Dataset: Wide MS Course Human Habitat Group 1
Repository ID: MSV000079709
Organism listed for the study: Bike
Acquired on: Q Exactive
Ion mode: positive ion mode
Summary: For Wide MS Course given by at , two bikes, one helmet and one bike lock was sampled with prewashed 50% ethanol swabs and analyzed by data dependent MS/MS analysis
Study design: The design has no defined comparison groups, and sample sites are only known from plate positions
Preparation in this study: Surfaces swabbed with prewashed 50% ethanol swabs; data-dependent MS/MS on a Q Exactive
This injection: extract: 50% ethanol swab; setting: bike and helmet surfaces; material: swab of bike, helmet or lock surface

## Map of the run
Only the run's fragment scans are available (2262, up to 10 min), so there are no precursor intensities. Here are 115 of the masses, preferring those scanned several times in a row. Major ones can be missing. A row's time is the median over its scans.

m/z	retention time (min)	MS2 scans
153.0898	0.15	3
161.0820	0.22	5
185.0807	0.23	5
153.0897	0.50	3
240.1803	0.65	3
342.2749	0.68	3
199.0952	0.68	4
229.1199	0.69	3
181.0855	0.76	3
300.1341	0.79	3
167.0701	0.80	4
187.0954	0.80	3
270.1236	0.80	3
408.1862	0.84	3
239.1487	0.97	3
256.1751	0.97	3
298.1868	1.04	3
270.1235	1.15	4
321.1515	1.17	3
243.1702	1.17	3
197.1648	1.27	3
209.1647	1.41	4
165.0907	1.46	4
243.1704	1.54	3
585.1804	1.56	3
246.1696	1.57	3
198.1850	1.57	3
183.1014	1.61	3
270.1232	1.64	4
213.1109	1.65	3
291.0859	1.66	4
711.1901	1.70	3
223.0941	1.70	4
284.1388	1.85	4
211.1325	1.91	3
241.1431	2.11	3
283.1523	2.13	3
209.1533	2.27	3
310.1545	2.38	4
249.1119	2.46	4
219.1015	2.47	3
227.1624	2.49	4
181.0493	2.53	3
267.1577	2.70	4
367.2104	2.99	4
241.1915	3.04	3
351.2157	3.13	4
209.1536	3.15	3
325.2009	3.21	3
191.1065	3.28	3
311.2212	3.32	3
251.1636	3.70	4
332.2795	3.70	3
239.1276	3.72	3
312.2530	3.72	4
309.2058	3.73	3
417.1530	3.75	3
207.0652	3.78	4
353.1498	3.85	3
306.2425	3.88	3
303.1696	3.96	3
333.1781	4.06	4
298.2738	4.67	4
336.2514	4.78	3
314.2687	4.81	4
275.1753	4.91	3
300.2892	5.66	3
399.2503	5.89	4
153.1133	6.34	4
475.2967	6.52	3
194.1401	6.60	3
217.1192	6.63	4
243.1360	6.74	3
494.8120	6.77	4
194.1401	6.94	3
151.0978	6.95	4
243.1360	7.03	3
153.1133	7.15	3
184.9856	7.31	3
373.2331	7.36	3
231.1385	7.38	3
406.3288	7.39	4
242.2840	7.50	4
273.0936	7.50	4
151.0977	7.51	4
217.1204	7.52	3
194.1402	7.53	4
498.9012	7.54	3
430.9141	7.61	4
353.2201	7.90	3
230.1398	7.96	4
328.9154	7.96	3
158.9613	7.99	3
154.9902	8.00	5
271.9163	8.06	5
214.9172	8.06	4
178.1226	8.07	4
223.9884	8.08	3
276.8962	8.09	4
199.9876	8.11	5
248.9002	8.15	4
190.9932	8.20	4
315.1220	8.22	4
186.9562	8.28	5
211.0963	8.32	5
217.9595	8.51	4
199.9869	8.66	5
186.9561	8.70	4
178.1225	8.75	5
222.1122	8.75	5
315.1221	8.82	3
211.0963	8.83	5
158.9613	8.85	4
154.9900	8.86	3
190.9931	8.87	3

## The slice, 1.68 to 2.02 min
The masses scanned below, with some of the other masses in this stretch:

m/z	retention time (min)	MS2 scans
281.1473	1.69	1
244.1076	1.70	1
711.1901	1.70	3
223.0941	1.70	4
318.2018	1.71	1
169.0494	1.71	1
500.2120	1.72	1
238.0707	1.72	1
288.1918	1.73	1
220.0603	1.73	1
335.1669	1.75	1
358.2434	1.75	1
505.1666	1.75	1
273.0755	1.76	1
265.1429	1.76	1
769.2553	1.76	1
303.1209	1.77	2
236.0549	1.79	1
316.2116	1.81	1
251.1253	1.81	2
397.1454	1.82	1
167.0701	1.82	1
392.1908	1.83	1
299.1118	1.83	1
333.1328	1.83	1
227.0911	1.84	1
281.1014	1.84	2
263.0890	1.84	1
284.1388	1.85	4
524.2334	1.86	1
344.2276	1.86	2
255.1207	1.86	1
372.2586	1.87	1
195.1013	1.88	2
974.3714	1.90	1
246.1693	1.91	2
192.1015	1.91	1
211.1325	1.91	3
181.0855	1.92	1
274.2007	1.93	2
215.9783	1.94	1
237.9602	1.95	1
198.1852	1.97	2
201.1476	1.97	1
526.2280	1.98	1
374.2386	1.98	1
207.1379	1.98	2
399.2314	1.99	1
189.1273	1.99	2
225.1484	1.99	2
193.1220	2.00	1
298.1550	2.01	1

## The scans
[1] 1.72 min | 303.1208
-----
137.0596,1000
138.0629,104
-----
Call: Ion C17H19O5+, likely [M+H]+ of C17H18O5; structure open. Estimated probability 0.98.
Annotated peaks:
  137.0596 = C8H9O2+

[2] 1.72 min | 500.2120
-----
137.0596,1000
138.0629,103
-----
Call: Ion C23H34NO11+, likely [M+NH4]+ of C23H30O11; structure open. Estimated probability 0.99.
Annotated peaks:
  137.0596 = C8H9O2+
Ranked candidates for C23H30O11 [M+NH4]+:
  Hovetrichoside A, COc1cc(C(CO)C(OC2OC(CO)C(O)C(O)C2O)c2ccc(O)c(OC)c2)ccc1O, p=12%
  COc1cc(C(CO)C(O)c2ccc(OC3OC(CO)C(O)C(O)C3O)c(OC)c2)ccc1O, p=11%
  something else, p=77%

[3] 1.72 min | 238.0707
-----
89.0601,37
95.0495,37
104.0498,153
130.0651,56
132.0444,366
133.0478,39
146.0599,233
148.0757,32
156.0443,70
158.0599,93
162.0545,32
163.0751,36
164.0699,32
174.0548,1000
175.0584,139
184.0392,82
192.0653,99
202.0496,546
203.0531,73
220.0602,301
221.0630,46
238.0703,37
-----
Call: Ion C11H12NO5+, likely [M+H]+ of C11H11NO5; structure open. Estimated probability 0.97.
Annotated peaks:
  104.0498 = C7H6N+
  130.0651 = C9H8N+
  132.0444 = C8H6NO+
  146.0599 = C9H8NO+ (loss of C2H4O4)
  156.0443 = C10H6NO+
  158.0599 = C10H8NO+ (loss of CH4O4)
  174.0548 = C10H8NO2+ (loss of CH2O2 + H2O)
  184.0392 = C11H6NO2+ (loss of 3 H2O)
  192.0653 = C10H10NO3+ (loss of CH2O2)
  202.0496 = C11H8NO3+ (loss of 2 H2O)
  220.0602 = C11H10NO4+ (loss of H2O)
  238.0703 = precursor

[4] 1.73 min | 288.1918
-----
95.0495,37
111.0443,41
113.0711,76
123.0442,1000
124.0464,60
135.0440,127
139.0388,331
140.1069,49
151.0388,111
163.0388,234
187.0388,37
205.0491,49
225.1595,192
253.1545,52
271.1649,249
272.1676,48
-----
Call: Ion C13H26N3O4+, likely [M+H]+ of C13H25N3O4; structure open. Estimated probability 0.86. Likely class: Carboxylic acids and derivatives.
Annotated peaks:
  111.0443 = C6H7O2+
  113.0711 = C5H9N2O+
  123.0442 = C7H7O2+
  135.0440 = C8H7O2+
  139.0388 = C7H7O3+
  140.1069 = C8H14NO+
  151.0388 = C8H7O3+
  225.1595 = C12H21N2O2+ (loss of CH5NO2)
  253.1545 = C13H21N2O3+ (loss of H2O + NH3)
  271.1649 = C13H23N2O4+ (loss of NH3)
Ranked candidates for C13H25N3O4 [M+H]+:
  Citrulline-C7:0, CCCCCCC(=O)NC(CCCNC(N)=O)C(=O)O (in silico), p=10%
  something else, p=90%

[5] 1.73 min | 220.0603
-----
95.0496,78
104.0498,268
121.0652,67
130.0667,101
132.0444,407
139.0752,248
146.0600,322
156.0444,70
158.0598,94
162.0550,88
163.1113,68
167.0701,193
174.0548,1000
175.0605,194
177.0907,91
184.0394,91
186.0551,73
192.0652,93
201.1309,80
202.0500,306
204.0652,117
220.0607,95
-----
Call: Appears at about the same time as scan 3, and the two masses fit one molecule, C11H11NO5, as [M+H]+ there and [M+H-H2O]+ here. So this ion is probably C11H10NO4+.
Annotated peaks:
  95.0496 = C6H7O+
  104.0498 = C7H6N+
  121.0652 = C8H9O+ (loss of C3HNO3)
  132.0444 = C8H6NO+ (loss of C3H4O3)
  146.0600 = C9H8NO+ (loss of C2H2O3)
  156.0444 = C10H6NO+ (loss of CH2O2 + H2O)
  158.0598 = C10H8NO+ (loss of CH2O3)
  162.0550 = C9H8NO2+ (loss of C2H2O2)
  174.0548 = C10H8NO2+ (loss of CH2O2)
  184.0394 = C11H6NO2+ (loss of 2 H2O)
  192.0652 = C10H10NO3+ (loss of CO)
  202.0500 = C11H8NO3+ (loss of H2O)
  220.0607 = precursor

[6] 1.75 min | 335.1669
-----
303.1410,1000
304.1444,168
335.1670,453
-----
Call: Losses from the precursor: CH4O to 303.1410. Candidate ion formulas, none certain: C13H28NaO8+ 0.21; C19H27O3S+ 0.15.

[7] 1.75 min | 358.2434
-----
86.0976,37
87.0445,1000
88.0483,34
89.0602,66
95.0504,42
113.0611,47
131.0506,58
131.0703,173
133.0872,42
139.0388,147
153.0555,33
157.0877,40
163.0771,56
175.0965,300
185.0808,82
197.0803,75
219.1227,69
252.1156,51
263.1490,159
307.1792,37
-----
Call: Low-mass fragments fit 139.0388 C7H7O3+, 131.0703 C6H11O3+, 89.0602 C4H9O2+, 87.0445 C4H7O2+.

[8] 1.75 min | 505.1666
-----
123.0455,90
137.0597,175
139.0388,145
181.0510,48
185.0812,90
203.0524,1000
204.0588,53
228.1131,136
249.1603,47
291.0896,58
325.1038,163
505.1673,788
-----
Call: Comes out with scan 2, and the two masses fit one molecule, C23H30O11, as [M+NH4]+ there and [M+Na]+ here. [M+Na]+ of C23H30O11; a weak lead is Hovetrichoside A, COc1cc(C(CO)C(OC2OC(CO)C(O)C(O)C2O)c2ccc(O)c(OC)c2)ccc1O or something close to it. Estimated probability 0.62. Likely class: Stilbenes.
Annotated peaks:
  137.0597 = C8H9O2+
  139.0388 = C7H7O3+
  185.0812 = C9H13O4+
  203.0524 = C6H12NaO6+
  228.1131 = C13H17NaO2+•
  325.1038 = C17H18NaO5+
  505.1673 = precursor

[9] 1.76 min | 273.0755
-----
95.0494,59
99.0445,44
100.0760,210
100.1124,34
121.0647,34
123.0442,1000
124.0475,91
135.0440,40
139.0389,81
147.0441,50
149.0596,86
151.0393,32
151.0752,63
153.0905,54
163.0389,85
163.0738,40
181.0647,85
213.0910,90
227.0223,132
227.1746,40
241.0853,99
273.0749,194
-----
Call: The ion is C15H13O5+. Estimated probability 0.97.
Annotated peaks:
  95.0494 = C6H7O+
  99.0445 = C5H7O2+
  123.0442 = C7H7O2+
  135.0440 = C8H7O2+
  139.0389 = C7H7O3+
  147.0441 = C9H7O2+
  149.0596 = C9H9O2+
  163.0389 = C9H7O3+
  181.0647 = C13H9O+ (loss of C2H4O4)
  273.0749 = precursor

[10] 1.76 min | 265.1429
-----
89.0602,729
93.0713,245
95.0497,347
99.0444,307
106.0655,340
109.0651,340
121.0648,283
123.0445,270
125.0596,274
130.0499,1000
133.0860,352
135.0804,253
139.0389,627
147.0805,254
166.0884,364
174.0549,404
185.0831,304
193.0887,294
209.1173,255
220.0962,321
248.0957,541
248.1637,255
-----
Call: Low-mass fragments fit 139.0389 C7H7O3+, 135.0804 C9H11O+, 133.0860 C6H13O3+, 125.0596 C7H9O2+, 123.0445 C7H7O2+, 121.0648 C8H9O+, 109.0651 C7H9O+, 106.0655 C7H8N+, 99.0444 C5H7O2+, 95.0497 C6H7O+, 89.0602 C4H9O2+.

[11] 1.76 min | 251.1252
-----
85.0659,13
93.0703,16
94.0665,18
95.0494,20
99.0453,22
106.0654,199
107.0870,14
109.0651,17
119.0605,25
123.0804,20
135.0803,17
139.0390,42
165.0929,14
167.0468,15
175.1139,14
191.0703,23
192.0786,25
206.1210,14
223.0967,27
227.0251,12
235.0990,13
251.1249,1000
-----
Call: The ion is C12H20NaO4+. A better scan would help confirm this.

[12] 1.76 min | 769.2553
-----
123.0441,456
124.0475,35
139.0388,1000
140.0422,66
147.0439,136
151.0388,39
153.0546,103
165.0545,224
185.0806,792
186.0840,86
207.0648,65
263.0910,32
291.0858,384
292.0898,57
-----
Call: Ion formula probably C35H45O19+. Estimated probability 0.67.
Annotated peaks:
  123.0441 = C7H7O2+
  139.0388 = C7H7O3+
  147.0439 = C9H7O2+
  153.0546 = C8H9O3+
  165.0545 = C9H9O3+
  185.0806 = C9H13O4+
  207.0648 = C11H11O4+
  291.0858 = C15H15O6+

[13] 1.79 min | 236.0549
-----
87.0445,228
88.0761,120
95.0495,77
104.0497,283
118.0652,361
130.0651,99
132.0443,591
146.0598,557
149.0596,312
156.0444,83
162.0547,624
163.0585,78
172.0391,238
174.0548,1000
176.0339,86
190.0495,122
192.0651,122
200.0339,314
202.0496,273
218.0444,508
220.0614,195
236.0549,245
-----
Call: Ion C11H10NO5+, likely [M+H]+ of C11H9NO5; structure open. Estimated probability 0.92.
Annotated peaks:
  95.0495 = C6H7O+
  104.0497 = C7H6N+
  118.0652 = C8H8N+
  130.0651 = C9H8N+
  132.0443 = C8H6NO+
  146.0598 = C9H8NO+ (loss of C2H2O4)
  149.0596 = C9H9O2+ (loss of C2HNO3)
  156.0444 = C10H6NO+ (loss of CH4O4)
  162.0547 = C9H8NO2+ (loss of C2H2O3)
  172.0391 = C10H6NO2+ (loss of CH2O2 + H2O)
  174.0548 = C10H8NO2+ (loss of CH2O3)
  176.0339 = C9H6NO3+ (loss of C2H4O2)
  190.0495 = C10H8NO3+ (loss of CH2O2)
  192.0651 = C10H10NO3+ (loss of CO2)
  200.0339 = C11H6NO3+ (loss of 2 H2O)
  218.0444 = C11H8NO4+ (loss of H2O)
  236.0549 = precursor

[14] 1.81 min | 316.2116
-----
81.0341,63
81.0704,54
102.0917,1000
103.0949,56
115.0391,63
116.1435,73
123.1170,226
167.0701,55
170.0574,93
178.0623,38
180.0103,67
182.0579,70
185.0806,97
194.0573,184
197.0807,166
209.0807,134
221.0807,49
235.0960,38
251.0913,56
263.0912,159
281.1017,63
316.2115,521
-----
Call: Ion C16H30NO5+, likely [M+H]+ of C16H29NO5; structure open. A better scan would help confirm this. Estimated probability 0.85.
Annotated peaks:
  81.0341 = C5H5O+
  81.0704 = C6H9+
  102.0917 = C5H12NO+
  115.0391 = C5H7O3+
  116.1435 = C7H18N+
  123.1170 = C9H15+
  167.0701 = C9H11O3+
  185.0806 = C9H13O4+
  316.2115 = precursor
Ranked candidates for C16H29NO5 [M+H]+:
  COC(=O)CCC(=O)OCCN1C(C)(C)CC(O)CC1(C)C, p=9%
  CC1(C)CC(OC(=O)CCCC(=O)O)CC(C)(C)N1CCO (in silico), p=3%
  something else, p=88%

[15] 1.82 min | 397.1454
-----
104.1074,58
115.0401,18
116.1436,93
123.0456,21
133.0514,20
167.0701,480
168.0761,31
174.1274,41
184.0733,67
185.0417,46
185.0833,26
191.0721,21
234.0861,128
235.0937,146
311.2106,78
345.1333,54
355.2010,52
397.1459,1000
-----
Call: Ion C17H26NaO9+, likely [M+Na]+ of C17H26O9; structure open. Estimated probability 0.75.
Annotated peaks:
  167.0701 = C9H11O3+
  185.0417 = C6H10NaO5+
  234.0861 = C11H15NaO4+•
  235.0937 = C11H16NaO4+
  397.1459 = precursor
Ranked candidates for C17H26O9 [M+Na]+:
  Dihydrosyringin, COc1cc(CCCO)cc(OC)c1OC1OC(CO)C(O)C(O)C1O, p=25%
  something else, p=75%

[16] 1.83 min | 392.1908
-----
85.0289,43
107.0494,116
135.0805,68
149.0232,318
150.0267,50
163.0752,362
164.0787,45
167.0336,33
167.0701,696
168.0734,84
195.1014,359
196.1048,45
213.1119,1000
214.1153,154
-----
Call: Comes out with scan 15, and together they fit one molecule, C17H26O9, as [M+Na]+ there and [M+NH4]+ here. [M+NH4]+ of C17H26O9; a weak lead is Dihydrosyringin, COc1cc(CCCO)cc(OC)c1OC1OC(CO)C(O)C(O)C1O or something close to it. Estimated probability 0.62. Likely class: Organooxygen compounds.
Annotated peaks:
  85.0289 = C4H5O2+
  107.0494 = C7H7O+
  135.0805 = C9H11O+
  149.0232 = C8H5O3+
  163.0752 = C10H11O2+
  167.0701 = C9H11O3+
  195.1014 = C11H15O3+
  213.1119 = C11H17O4+

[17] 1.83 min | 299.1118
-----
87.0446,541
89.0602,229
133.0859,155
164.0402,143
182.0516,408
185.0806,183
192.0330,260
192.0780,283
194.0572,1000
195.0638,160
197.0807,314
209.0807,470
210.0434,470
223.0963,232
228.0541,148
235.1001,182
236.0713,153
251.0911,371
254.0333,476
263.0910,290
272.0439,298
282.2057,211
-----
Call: The ion is C14H19O7+. A better scan would help confirm this. Estimated probability 0.90.
Annotated peaks:
  87.0446 = C4H7O2+
  89.0602 = C4H9O2+
  133.0859 = C6H13O3+
  185.0806 = C9H13O4+
  192.0780 = C11H12O3+•
  194.0572 = C10H10O4+•
  197.0807 = C10H13O4+
  209.0807 = C11H13O4+ (loss of C3H6O3)
  223.0963 = C12H15O4+ (loss of C2H4O3)
  251.0911 = C13H15O5+ (loss of CH4O2)
  263.0910 = C14H15O5+ (loss of 2 H2O)

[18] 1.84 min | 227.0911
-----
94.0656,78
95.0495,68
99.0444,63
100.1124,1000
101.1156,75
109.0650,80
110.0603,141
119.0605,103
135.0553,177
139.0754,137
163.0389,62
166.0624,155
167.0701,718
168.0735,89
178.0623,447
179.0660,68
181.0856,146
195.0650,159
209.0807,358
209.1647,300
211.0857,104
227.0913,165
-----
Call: Ion formula probably C11H15O5+. Possibly formed in the source. Estimated probability 0.78.
Annotated peaks:
  95.0495 = C6H7O+
  99.0444 = C5H7O2+
  109.0650 = C7H9O+
  139.0754 = C8H11O2+ (loss of C3H4O3)
  163.0389 = C9H7O3+
  166.0624 = C9H10O3+•
  167.0701 = C9H11O3+ (loss of C2H4O2)
  178.0623 = C10H10O3+•
  181.0856 = C10H13O3+ (loss of CH2O2)
  195.0650 = C10H11O4+ (loss of CH4O)
  209.0807 = C11H13O4+ (loss of H2O)
  227.0913 = precursor

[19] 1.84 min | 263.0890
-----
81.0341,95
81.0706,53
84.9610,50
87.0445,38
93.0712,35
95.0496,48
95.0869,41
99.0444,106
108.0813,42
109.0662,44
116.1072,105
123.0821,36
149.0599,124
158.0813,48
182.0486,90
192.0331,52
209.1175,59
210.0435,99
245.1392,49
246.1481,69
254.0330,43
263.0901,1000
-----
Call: Ion C12H16NaO5+, likely [M+Na]+ of C12H16O5; structure open.

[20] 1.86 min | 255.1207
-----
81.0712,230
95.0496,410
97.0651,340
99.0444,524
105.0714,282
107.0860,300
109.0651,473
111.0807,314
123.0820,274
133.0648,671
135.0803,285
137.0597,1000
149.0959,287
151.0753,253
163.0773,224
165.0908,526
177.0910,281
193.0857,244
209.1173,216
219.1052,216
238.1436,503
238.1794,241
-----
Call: Low-mass fragments fit 135.0803 C9H11O+, 111.0807 C7H11O+, 99.0444 C5H7O2+, 97.0651 C6H9O+.

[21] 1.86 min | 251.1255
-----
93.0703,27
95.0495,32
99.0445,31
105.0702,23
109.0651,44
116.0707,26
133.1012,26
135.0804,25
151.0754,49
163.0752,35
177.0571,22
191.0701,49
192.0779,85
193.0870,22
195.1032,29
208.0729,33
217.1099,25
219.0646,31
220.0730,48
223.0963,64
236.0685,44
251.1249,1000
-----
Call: Ion C12H20NaO4+, likely [M+Na]+ of C12H20O4; structure open.

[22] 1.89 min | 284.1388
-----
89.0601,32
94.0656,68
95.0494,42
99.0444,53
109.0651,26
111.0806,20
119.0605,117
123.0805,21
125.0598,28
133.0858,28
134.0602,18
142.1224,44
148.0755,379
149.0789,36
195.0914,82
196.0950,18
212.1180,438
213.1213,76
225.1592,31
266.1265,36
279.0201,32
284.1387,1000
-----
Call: Ion formula probably C16H18N3O2+. Estimated probability 0.65.
Annotated peaks:
  94.0656 = C6H8N+
  95.0494 = C6H7O+
  99.0444 = C5H7O2+
  109.0651 = C7H9O+
  111.0806 = C7H11O+
  119.0605 = C7H7N2+
  123.0805 = C8H11O+
  125.0598 = C7H9O2+
  134.0602 = C8H8NO+
  148.0755 = C9H10NO+
  195.0914 = C13H11N2+ (loss of C3H7NO2)
  212.1180 = C13H14N3+ (loss of C3H4O2)
  284.1387 = precursor

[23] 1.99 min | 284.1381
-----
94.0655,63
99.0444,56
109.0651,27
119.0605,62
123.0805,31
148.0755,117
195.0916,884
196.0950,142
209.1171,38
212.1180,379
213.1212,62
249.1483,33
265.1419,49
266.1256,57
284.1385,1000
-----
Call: Ion formula probably C16H18N3O2+. A better scan would help confirm this. Estimated probability 0.85.
Annotated peaks:
  94.0655 = C6H8N+
  99.0444 = C5H7O2+
  119.0605 = C7H7N2+
  148.0755 = C9H10NO+
  195.0916 = C13H11N2+ (loss of C3H7NO2)
  212.1180 = C13H14N3+ (loss of C3H4O2)
  284.1385 = precursor

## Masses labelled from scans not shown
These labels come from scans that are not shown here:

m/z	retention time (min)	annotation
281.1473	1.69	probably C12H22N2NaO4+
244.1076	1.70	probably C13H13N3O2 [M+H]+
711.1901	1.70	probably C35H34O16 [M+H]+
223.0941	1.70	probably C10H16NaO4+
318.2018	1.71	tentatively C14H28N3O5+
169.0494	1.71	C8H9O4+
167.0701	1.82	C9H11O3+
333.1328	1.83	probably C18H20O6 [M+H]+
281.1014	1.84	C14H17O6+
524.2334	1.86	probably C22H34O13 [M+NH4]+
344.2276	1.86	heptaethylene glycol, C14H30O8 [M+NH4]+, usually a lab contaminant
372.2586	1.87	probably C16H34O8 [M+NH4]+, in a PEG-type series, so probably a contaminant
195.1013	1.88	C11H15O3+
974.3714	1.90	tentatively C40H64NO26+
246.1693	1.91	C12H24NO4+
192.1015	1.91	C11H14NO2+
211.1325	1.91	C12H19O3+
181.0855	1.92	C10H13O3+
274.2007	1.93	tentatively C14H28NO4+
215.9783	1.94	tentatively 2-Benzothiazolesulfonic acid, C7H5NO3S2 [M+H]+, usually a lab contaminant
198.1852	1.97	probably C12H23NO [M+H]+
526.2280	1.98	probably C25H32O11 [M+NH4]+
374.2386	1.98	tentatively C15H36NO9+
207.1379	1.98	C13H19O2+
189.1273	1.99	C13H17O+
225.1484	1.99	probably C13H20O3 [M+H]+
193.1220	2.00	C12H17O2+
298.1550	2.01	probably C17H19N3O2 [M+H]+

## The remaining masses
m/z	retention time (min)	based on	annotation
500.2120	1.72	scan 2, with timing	probably [M+NH4]+ of the molecule that gives 505.1666 (tentatively Hovetrichoside A or an isomer)
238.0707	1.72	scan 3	probably C11H11NO5 [M+H]+
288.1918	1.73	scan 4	probably C13H25N3O4 [M+H]+
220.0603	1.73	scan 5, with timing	probably [M+H-H2O]+ of the molecule that gives 238.0707 (C11H11NO5)
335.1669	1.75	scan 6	unknown
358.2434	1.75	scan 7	unknown
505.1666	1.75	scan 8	tentatively Hovetrichoside A or an isomer, C23H30O11 [M+Na]+
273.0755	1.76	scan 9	C15H13O5+
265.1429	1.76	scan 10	unknown
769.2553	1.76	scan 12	tentatively C35H45O19+
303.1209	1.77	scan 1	probably C17H18O5 [M+H]+
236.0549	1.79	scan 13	probably C11H9NO5 [M+H]+
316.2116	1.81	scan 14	probably C16H29NO5 [M+H]+
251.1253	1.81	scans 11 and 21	probably C12H20O4 [M+Na]+
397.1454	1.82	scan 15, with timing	probably [M+Na]+ of the molecule that gives 392.1908 (tentatively Dihydrosyringin or an isomer)
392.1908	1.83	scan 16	tentatively Dihydrosyringin or an isomer, C17H26O9 [M+NH4]+
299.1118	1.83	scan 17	probably C14H19O7+
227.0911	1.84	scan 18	tentatively C11H15O5+
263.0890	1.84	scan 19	probably C12H16O5 [M+Na]+
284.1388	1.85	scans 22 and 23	tentatively C16H18N3O2+
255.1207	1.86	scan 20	unknown
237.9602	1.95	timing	probably [M+Na]+ of the molecule that gives 215.9783 (tentatively 2-Benzothiazolesulfonic acid), usually a lab contaminant
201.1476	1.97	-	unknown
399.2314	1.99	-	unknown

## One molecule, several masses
- At 1.72 min, 2 masses probably come from one molecule, C11H11NO5: 238.0707 [M+H]+ and 220.0603 [M+H-H2O]+.
- At 1.75 min, 2 masses probably come from one molecule, tentatively Hovetrichoside A or an isomer (C23H30O11): 505.1666 [M+Na]+ and 500.2120 [M+NH4]+.
- At 1.83 min, 2 masses probably come from one molecule, tentatively Dihydrosyringin or an isomer (C17H26O9): 392.1908 [M+NH4]+ and 397.1454 [M+Na]+.
- At 1.94 min, 2 masses probably come from one molecule, tentatively 2-Benzothiazolesulfonic acid (C7H5NO3S2), usually a lab contaminant: 215.9783 [M+H]+ and 237.9602 [M+Na]+.